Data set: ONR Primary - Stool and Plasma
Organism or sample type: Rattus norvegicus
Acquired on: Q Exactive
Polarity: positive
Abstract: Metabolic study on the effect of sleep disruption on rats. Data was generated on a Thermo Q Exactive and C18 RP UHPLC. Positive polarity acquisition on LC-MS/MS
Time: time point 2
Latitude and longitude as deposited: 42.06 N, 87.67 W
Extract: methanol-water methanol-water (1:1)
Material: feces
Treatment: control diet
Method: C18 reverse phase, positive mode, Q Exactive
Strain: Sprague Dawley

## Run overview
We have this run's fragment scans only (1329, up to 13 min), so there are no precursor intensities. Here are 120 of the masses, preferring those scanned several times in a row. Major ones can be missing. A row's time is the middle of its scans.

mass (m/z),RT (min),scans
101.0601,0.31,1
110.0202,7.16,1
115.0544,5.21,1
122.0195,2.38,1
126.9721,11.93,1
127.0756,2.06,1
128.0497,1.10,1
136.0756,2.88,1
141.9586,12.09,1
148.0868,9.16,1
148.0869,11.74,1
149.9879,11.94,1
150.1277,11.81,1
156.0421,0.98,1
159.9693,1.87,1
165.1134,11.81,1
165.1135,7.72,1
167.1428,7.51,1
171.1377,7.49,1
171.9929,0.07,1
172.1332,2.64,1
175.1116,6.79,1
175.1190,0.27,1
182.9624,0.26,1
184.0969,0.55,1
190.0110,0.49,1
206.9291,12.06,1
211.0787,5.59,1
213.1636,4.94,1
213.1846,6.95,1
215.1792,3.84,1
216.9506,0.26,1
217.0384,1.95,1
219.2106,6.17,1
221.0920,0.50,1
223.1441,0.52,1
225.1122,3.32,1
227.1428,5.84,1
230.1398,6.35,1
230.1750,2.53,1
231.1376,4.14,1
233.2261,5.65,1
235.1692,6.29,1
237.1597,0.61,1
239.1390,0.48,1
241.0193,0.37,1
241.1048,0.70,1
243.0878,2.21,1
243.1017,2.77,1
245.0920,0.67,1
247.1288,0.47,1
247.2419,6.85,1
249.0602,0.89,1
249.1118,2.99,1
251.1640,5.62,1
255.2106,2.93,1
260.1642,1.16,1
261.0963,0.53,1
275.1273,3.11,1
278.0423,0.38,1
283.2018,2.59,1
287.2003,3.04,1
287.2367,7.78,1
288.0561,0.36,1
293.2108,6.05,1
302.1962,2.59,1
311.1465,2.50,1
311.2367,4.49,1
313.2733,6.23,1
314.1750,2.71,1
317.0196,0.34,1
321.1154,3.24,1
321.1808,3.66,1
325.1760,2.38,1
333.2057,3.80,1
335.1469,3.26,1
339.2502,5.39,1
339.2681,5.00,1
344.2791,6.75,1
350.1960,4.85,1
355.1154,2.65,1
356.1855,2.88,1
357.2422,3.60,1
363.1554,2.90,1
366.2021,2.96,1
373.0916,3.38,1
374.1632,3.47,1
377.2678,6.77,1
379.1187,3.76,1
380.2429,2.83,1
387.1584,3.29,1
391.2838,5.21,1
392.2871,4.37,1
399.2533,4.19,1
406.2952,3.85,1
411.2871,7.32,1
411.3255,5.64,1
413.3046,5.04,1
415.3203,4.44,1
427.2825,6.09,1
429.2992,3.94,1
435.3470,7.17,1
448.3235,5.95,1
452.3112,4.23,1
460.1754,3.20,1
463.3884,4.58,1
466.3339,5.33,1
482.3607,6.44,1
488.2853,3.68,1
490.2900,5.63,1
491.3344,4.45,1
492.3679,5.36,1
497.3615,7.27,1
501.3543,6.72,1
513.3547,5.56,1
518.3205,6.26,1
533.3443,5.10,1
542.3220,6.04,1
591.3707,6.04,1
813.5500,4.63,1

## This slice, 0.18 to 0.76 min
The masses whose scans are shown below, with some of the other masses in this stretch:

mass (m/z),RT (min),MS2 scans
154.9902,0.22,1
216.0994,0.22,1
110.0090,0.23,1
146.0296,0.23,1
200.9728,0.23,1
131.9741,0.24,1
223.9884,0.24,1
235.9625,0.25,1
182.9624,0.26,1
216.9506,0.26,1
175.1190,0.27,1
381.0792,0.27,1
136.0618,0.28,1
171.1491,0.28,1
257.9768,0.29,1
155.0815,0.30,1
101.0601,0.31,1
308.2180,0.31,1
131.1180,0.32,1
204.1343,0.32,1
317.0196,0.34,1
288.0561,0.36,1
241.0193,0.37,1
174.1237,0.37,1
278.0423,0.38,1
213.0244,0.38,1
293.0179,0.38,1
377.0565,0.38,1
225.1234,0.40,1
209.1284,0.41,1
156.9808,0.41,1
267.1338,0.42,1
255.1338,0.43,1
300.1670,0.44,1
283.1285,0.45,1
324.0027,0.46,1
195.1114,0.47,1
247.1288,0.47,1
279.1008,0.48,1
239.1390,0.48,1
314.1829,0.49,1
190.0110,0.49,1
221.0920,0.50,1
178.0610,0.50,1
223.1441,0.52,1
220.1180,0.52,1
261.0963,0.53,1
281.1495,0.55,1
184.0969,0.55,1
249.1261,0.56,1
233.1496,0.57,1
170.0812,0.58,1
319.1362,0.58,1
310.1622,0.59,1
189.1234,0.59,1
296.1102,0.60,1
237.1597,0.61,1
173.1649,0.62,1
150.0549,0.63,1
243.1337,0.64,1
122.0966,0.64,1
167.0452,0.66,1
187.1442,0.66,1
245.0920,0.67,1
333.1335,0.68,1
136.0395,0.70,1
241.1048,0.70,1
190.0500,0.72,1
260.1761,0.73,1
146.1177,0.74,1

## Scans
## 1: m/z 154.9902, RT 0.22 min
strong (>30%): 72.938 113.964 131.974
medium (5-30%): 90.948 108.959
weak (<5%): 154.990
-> Likely inorganic or metal-containing ion. Estimated probability 0.80.

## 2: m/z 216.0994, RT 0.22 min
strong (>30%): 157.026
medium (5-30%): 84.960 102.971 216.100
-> Likely formula C11H15NO2 ([M+Na]+, ion C11H15NNaO2+). A better scan would help confirm this. Estimated probability 0.71.
Peaks:
  157.026 = C8H6NaO2+ loss of C3H9N
  216.100 = C11H15NNaO2+ precursor

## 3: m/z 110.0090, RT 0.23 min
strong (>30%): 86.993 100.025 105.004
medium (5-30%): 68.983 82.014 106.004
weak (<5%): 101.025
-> Probably not a sample metabolite as such: magnesium adduct ion, MgC3H4NO2+. Estimated probability 0.96.

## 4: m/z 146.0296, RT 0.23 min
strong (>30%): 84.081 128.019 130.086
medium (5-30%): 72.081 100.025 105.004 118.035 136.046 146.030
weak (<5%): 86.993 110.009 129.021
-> Probably not a sample metabolite as such: magnesium adduct ion, MgC3H8NO4+. Estimated probability 0.67.

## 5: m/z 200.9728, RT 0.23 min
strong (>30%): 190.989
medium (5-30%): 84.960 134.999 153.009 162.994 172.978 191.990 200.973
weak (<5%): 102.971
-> Probably not a sample metabolite as such: calcium adduct ion, CaC8H3NO3+. Estimated probability 0.93.

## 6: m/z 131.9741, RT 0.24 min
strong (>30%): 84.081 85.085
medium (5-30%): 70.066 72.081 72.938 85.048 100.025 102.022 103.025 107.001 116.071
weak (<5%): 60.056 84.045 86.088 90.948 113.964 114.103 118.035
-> Probably not a sample metabolite as such: iron adduct ion, FeC2H6NO2+. A better scan would help confirm this. Estimated probability 0.95.

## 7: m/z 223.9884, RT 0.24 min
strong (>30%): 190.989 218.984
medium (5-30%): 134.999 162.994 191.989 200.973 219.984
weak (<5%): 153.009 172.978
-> Likely metal adduct ion. Estimated probability 0.58.

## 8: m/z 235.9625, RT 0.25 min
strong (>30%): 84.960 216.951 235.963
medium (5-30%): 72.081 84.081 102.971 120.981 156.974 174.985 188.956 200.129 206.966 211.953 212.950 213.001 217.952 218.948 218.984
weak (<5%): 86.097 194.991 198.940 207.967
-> Likely inorganic or metal-containing ion. Estimated probability 0.80.

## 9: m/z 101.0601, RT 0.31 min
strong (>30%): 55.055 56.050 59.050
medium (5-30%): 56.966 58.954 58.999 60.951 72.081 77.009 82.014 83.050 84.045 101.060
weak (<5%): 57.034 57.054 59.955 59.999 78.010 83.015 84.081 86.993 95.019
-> Likely formula C5H8O2 ([M+H]+, ion C5H9O2+). Estimated probability 0.95.
Possible structures for C5H8O2 [M+H]+ (probability):
  5-valerolactone, O=C1CCCCO1: 0.48
  4-pentenoic acid, C=CCCC(=O)O: 0.05
  Gamma-Valerolactone, CC1CCC(=O)O1: 0.05
  Glutaraldehyde, O=CCCCC=O: 0.03
  not listed: 0.39
Peaks:
  55.055 = C4H7+ loss of CH2O2
  57.034 = C3H5O+ loss of C2H4O
  59.050 = C3H7O+ loss of C2H2O
  83.050 = C5H7O+ loss of H2O
  101.060 = C5H9O2+ precursor

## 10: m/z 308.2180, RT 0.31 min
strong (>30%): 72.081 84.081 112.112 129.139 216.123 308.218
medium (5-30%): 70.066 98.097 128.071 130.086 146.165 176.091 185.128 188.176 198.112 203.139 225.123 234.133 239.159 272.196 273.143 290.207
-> Likely formula C13H29N3O5 ([M+H]+, ion C13H30N3O5+). Estimated probability 0.93. Likely class: Organooxygen compounds.
Peaks:
  70.066 = C4H8N+
  72.081 = C4H10N+
  84.081 = C5H10N+
  98.097 = C6H12N+
  112.112 = C7H14N+
  128.071 = C6H10NO2+
  129.139 = C7H17N2+
  130.086 = C6H12NO2+
  146.165 = C7H20N3+
  176.091 = C7H14NO4+
  188.176 = C9H22N3O+
  198.112 = C10H16NO3+
  203.139 = C9H19N2O3+
  216.123 = C10H18NO4+
  234.133 = C10H20NO5+ loss of C3H10N2
  272.196 = C13H26N3O3+ loss of 2 H2O
  308.218 = C13H30N3O5+ precursor

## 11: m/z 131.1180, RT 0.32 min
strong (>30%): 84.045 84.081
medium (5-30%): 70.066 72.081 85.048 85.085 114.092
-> Likely formula C6H14N2O ([M+H]+, ion C6H15N2O+). Estimated probability 0.95.
Possible structures for C6H14N2O [M+H]+ (probability):
  N-acetylputrescine, CC(=O)NCCCCN: 0.38
  NCCCCNCC=O (in silico): 0.06
  not listed: 0.56
Peaks:
  70.066 = C4H8N+ loss of C2H7NO
  72.081 = C4H10N+ loss of C2H5NO
  84.081 = C5H10N+ loss of CH5NO
  114.092 = C6H12NO+ loss of NH3

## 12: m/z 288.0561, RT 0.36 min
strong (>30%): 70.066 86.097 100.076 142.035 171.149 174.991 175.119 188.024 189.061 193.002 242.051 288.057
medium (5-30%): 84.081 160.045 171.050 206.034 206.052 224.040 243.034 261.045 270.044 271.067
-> Losses from the precursor: HCN to 261.045, CH3NO to 243.034, CH2O2 to 242.051, CH2O2 + H2O to 224.040. Low-mass fragments fit 86.097 C5H12N+, 84.081 C5H10N+. Commonly read as 86.097 (leucine or isoleucine immonium), 84.081 (lysine or pipecolate immonium), though other structures fit. No confident formula. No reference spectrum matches.

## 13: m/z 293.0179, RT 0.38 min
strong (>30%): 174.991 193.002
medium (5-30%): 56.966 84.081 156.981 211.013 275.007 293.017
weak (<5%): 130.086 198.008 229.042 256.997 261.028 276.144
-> Likely metal adduct ion. Estimated probability 0.62.

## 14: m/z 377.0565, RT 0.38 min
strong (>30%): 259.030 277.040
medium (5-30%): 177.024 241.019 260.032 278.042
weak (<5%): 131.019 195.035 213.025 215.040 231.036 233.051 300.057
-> Ion C18H12F3N2O2S+; neutral C18H11F3N2O2S, RDBE 13; structure open.
Peaks:
  177.024 = C9H7NOS+•

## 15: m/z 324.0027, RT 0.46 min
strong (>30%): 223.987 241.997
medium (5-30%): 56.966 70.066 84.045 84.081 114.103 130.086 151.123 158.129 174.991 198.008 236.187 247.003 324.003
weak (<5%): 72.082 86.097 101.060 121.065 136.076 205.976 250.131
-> Low-mass fragments fit 114.103 C5H12N3+, 84.081 C5H10N+, 84.045 C4H6NO+, 70.066 C4H8N+. Commonly read as 84.081 (lysine or pipecolate immonium), though other structures fit. Tentative formulas, best first: C9H12NO8P2+, score 0.10. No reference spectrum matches.

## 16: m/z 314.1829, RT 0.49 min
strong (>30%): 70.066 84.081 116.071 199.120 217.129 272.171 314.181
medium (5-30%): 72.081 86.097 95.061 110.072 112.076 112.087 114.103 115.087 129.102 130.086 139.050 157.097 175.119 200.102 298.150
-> Low-mass fragments fit 157.097 C7H13N2O2+, 139.050 C6H7N2O2+, 130.086 C6H12NO2+, 129.102 C6H13N2O+, 116.071 C5H10NO2+, 115.087 C5H11N2O+, 114.103 C5H12N3+, 112.087 C5H10N3+, 112.076 C6H10NO+, 110.072 C5H8N3+, 86.097 C5H12N+, 84.081 C5H10N+, 72.081 C4H10N+. Commonly read as 110.072 (histidine immonium), 86.097 (leucine or isoleucine immonium), 84.081 (lysine or pipecolate immonium), though other structures fit. No confident formula. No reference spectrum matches.

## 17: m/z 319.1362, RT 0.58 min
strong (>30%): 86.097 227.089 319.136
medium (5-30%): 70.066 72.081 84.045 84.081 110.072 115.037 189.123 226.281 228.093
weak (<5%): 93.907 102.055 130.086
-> Low-mass fragments fit 110.072 C5H8N3+, 86.097 C5H12N+, 84.081 C5H10N+, 72.081 C4H10N+, 70.066 C4H8N+. Commonly read as 86.097 (leucine or isoleucine immonium), though other structures fit. No confident formula. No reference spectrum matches.

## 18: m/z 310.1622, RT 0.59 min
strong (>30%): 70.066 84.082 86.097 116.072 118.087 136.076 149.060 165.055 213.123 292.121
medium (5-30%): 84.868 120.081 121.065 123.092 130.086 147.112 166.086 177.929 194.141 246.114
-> Low-mass fragments fit 130.086 C6H12NO2+, 123.092 C7H11N2+, 120.081 C8H10N+, 118.087 C5H12NO2+, 86.097 C5H12N+. Commonly read as 120.081 (phenylalanine immonium), 86.097 (leucine or isoleucine immonium), though other structures fit. No confident formula. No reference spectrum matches.

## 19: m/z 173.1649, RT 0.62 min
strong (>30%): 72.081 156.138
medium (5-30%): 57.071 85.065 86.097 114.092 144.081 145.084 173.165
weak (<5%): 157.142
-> Likely formula C9H20N2O ([M+H]+, ion C9H21N2O+). Estimated probability 0.98.
Peaks:
  57.071 = C4H9+
  72.081 = C4H10N+
  85.065 = C5H9O+ loss of C4H12N2
  86.097 = C5H12N+ loss of C4H9NO
  114.092 = C6H12NO+ loss of C3H9N
  156.138 = C9H18NO+ loss of NH3
  173.165 = C9H21N2O+ precursor

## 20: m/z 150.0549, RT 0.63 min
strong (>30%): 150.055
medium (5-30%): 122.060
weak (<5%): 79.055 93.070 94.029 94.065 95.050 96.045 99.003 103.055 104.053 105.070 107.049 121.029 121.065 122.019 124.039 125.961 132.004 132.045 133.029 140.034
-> Ion formula C8H8NO2+; adduct and structure open. Estimated probability 0.99.
Peaks:
  79.055 = C6H7+ loss of C2HNO2
  94.029 = C5H4NO+ loss of C3H4O
  94.065 = C6H8N+ loss of C2O2
  95.050 = C6H7O+ loss of C2HNO
  96.045 = C5H6NO+ loss of C3H2O
  107.049 = C7H7O+ loss of HNCO
  121.029 = C7H5O2+ loss of CH3N
  122.060 = C7H8NO+ loss of CO
  124.039 = C6H6NO2+ loss of C2H2
  132.045 = C8H6NO+ loss of H2O
  133.029 = C8H5O2+ loss of NH3
  150.055 = C8H8NO2+ precursor

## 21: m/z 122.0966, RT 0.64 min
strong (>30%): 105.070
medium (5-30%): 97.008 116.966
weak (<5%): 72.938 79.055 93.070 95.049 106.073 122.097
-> Ion formula C8H12N+; adduct and structure open. Estimated probability 1.00.
Peaks:
  79.055 = C6H7+ loss of C2H5N
  105.070 = C8H9+ loss of NH3
  122.097 = C8H12N+ precursor

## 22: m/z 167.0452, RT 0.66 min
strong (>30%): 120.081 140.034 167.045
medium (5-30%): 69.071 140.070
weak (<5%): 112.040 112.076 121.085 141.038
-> Likely formula C7H6N2O3 ([M+H]+, ion C7H7N2O3+). Estimated probability 0.99. Likely class: Pyridines and derivatives.
Peaks:
  112.040 = C5H6NO2+ loss of C2HNO
  140.034 = C6H6NO3+ loss of HCN
  167.045 = C7H7N2O3+ precursor

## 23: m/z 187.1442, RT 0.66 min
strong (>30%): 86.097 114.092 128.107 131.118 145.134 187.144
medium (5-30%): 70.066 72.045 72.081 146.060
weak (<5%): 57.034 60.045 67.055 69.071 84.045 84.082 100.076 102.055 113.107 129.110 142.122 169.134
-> Likely formula C9H18N2O2 ([M+H]+, ion C9H19N2O2+). Estimated probability 0.94. Likely class: Carboxylic acids and derivatives.
Possible structures for C9H18N2O2 [M+H]+ (probability):
  N-(5-acetamidopentyl)acetamide, CC(=O)NCCCCCNC(C)=O: 0.14
  N-(4-acetamidobutyl)propanamide, CCC(=O)NCCCCNC(C)=O (in silico): 0.05
  not listed: 0.81
Peaks:
  70.066 = C4H8N+
  72.045 = C3H6NO+
  72.081 = C4H10N+
  86.097 = C5H12N+
  102.055 = C4H8NO2+ loss of C5H11N
  113.107 = C6H13N2+ loss of C3H6O2
  114.092 = C6H12NO+ loss of C3H7NO
  128.107 = C7H14NO+ loss of C2H5NO
  131.118 = C6H15N2O+ loss of C3H4O
  145.134 = C7H17N2O+ loss of C2H2O
  187.144 = C9H19N2O2+ precursor

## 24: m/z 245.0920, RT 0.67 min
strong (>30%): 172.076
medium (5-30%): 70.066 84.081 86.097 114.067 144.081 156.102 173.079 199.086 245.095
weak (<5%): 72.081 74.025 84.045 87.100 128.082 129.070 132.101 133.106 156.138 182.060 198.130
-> Likely formula C13H12N2O3 ([M+H]+, ion C13H13N2O3+). Estimated probability 0.96.
Possible structures for C13H12N2O3 [M+H]+ (probability):
  O=Cn1c2c(c3ccccc31)CC(C(=O)O)NC2: 0.24
  O=C1Cc2[nH]c3ccccc3c2CC(C(=O)O)N1: 0.06
  O=CC1NC(C(=O)O)Cc2c1[nH]c1ccccc21 (in silico): 0.05
  O=C1C=C2C=CC=C3NC=C(CC(C(=O)O)N1)C23: 0.04
  not listed: 0.61
Peaks:
  70.066 = C4H8N+
  84.045 = C4H6NO+
  144.081 = C10H10N+
  172.076 = C11H10NO+ loss of C2H3NO2
  199.086 = C12H11N2O+ loss of CH2O2

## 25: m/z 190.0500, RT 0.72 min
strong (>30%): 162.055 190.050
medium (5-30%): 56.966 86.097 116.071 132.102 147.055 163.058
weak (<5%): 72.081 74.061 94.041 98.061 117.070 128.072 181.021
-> Likely formula C10H7NO3 ([M+H]+, ion C10H8NO3+). Estimated probability 0.96. Likely class: Quinolines and derivatives.
Peaks:
  162.055 = C9H8NO2+ loss of CO
  190.050 = C10H8NO3+ precursor

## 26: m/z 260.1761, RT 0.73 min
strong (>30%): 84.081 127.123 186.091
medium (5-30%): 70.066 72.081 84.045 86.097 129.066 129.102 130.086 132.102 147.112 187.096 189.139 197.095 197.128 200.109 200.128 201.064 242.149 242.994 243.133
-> Low-mass fragments fit 127.123 C7H15N2+, 86.097 C5H12N+, 84.081 C5H10N+. Commonly read as 86.097 (leucine or isoleucine immonium), 84.081 (lysine or pipecolate immonium), though other structures fit. Tentative formulas, best first: C15H22N3O+, score 0.13. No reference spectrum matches.

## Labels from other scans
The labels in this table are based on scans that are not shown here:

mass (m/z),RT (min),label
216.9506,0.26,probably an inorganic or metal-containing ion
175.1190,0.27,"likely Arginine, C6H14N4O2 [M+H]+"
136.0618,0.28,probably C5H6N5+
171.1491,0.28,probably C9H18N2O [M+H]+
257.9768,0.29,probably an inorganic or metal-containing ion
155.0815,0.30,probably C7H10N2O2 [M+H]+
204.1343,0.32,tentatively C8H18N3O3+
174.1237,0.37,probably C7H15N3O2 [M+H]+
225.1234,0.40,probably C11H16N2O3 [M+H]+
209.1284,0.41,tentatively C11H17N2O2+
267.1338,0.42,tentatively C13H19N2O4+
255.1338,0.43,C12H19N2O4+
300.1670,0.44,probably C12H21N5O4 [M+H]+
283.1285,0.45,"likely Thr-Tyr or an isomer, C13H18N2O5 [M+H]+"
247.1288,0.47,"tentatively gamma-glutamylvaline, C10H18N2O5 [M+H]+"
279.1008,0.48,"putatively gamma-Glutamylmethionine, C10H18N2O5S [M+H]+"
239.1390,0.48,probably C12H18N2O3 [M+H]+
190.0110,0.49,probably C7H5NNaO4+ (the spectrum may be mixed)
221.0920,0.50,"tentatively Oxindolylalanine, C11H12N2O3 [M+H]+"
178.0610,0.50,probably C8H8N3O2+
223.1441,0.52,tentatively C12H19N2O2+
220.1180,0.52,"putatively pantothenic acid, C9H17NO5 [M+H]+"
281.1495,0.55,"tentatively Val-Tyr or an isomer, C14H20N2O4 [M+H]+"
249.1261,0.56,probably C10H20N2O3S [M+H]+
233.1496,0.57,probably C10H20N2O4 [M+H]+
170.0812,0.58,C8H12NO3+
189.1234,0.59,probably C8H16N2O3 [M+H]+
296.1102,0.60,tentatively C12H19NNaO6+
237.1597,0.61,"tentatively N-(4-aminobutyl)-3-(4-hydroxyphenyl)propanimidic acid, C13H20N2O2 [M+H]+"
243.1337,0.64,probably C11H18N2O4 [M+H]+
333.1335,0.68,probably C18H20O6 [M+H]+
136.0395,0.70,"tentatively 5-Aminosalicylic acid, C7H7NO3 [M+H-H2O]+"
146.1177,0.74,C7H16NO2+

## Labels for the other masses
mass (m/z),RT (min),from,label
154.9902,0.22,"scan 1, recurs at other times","probably an inorganic or metal-containing ion (perhaps background, or a peak's tail)"
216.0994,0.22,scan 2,probably C11H15NO2 [M+Na]+
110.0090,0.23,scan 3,probably a magnesium adduct ion
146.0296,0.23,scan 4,probably a magnesium adduct ion
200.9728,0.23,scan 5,probably a calcium adduct ion
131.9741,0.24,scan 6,probably an iron adduct ion
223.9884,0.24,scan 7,probably a metal adduct ion
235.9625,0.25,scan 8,probably an inorganic or metal-containing ion
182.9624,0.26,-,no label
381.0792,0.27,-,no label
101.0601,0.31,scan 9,probably C5H8O2 [M+H]+
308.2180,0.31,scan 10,probably C13H29N3O5 [M+H]+
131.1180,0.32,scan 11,probably C6H14N2O [M+H]+
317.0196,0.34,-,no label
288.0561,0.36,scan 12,no label
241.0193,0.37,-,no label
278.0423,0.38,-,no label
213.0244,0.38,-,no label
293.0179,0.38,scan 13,probably a metal adduct ion
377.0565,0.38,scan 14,C18H12F3N2O2S+
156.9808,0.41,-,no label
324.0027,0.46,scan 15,no label
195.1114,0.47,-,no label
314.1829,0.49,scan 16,no label
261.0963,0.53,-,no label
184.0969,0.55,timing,probably [M+H-2H2O]+ of the molecule that gives 220.1180 (putatively pantothenic acid)
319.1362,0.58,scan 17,no label
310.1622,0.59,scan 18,no label
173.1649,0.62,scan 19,probably C9H20N2O [M+H]+
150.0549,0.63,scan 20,C8H8NO2+
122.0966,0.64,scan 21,C8H12N+
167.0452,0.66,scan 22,probably C7H6N2O3 [M+H]+
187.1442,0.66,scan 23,probably C9H18N2O2 [M+H]+
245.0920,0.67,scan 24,probably C13H12N2O3 [M+H]+
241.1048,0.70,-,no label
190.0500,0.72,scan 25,probably C10H7NO3 [M+H]+
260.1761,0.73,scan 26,no label

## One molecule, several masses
- At 0.52 min, 2 masses probably come from one molecule, putatively pantothenic acid (C9H17NO5): 220.1180 [M+H]+ and 184.0969 [M+H-2H2O]+.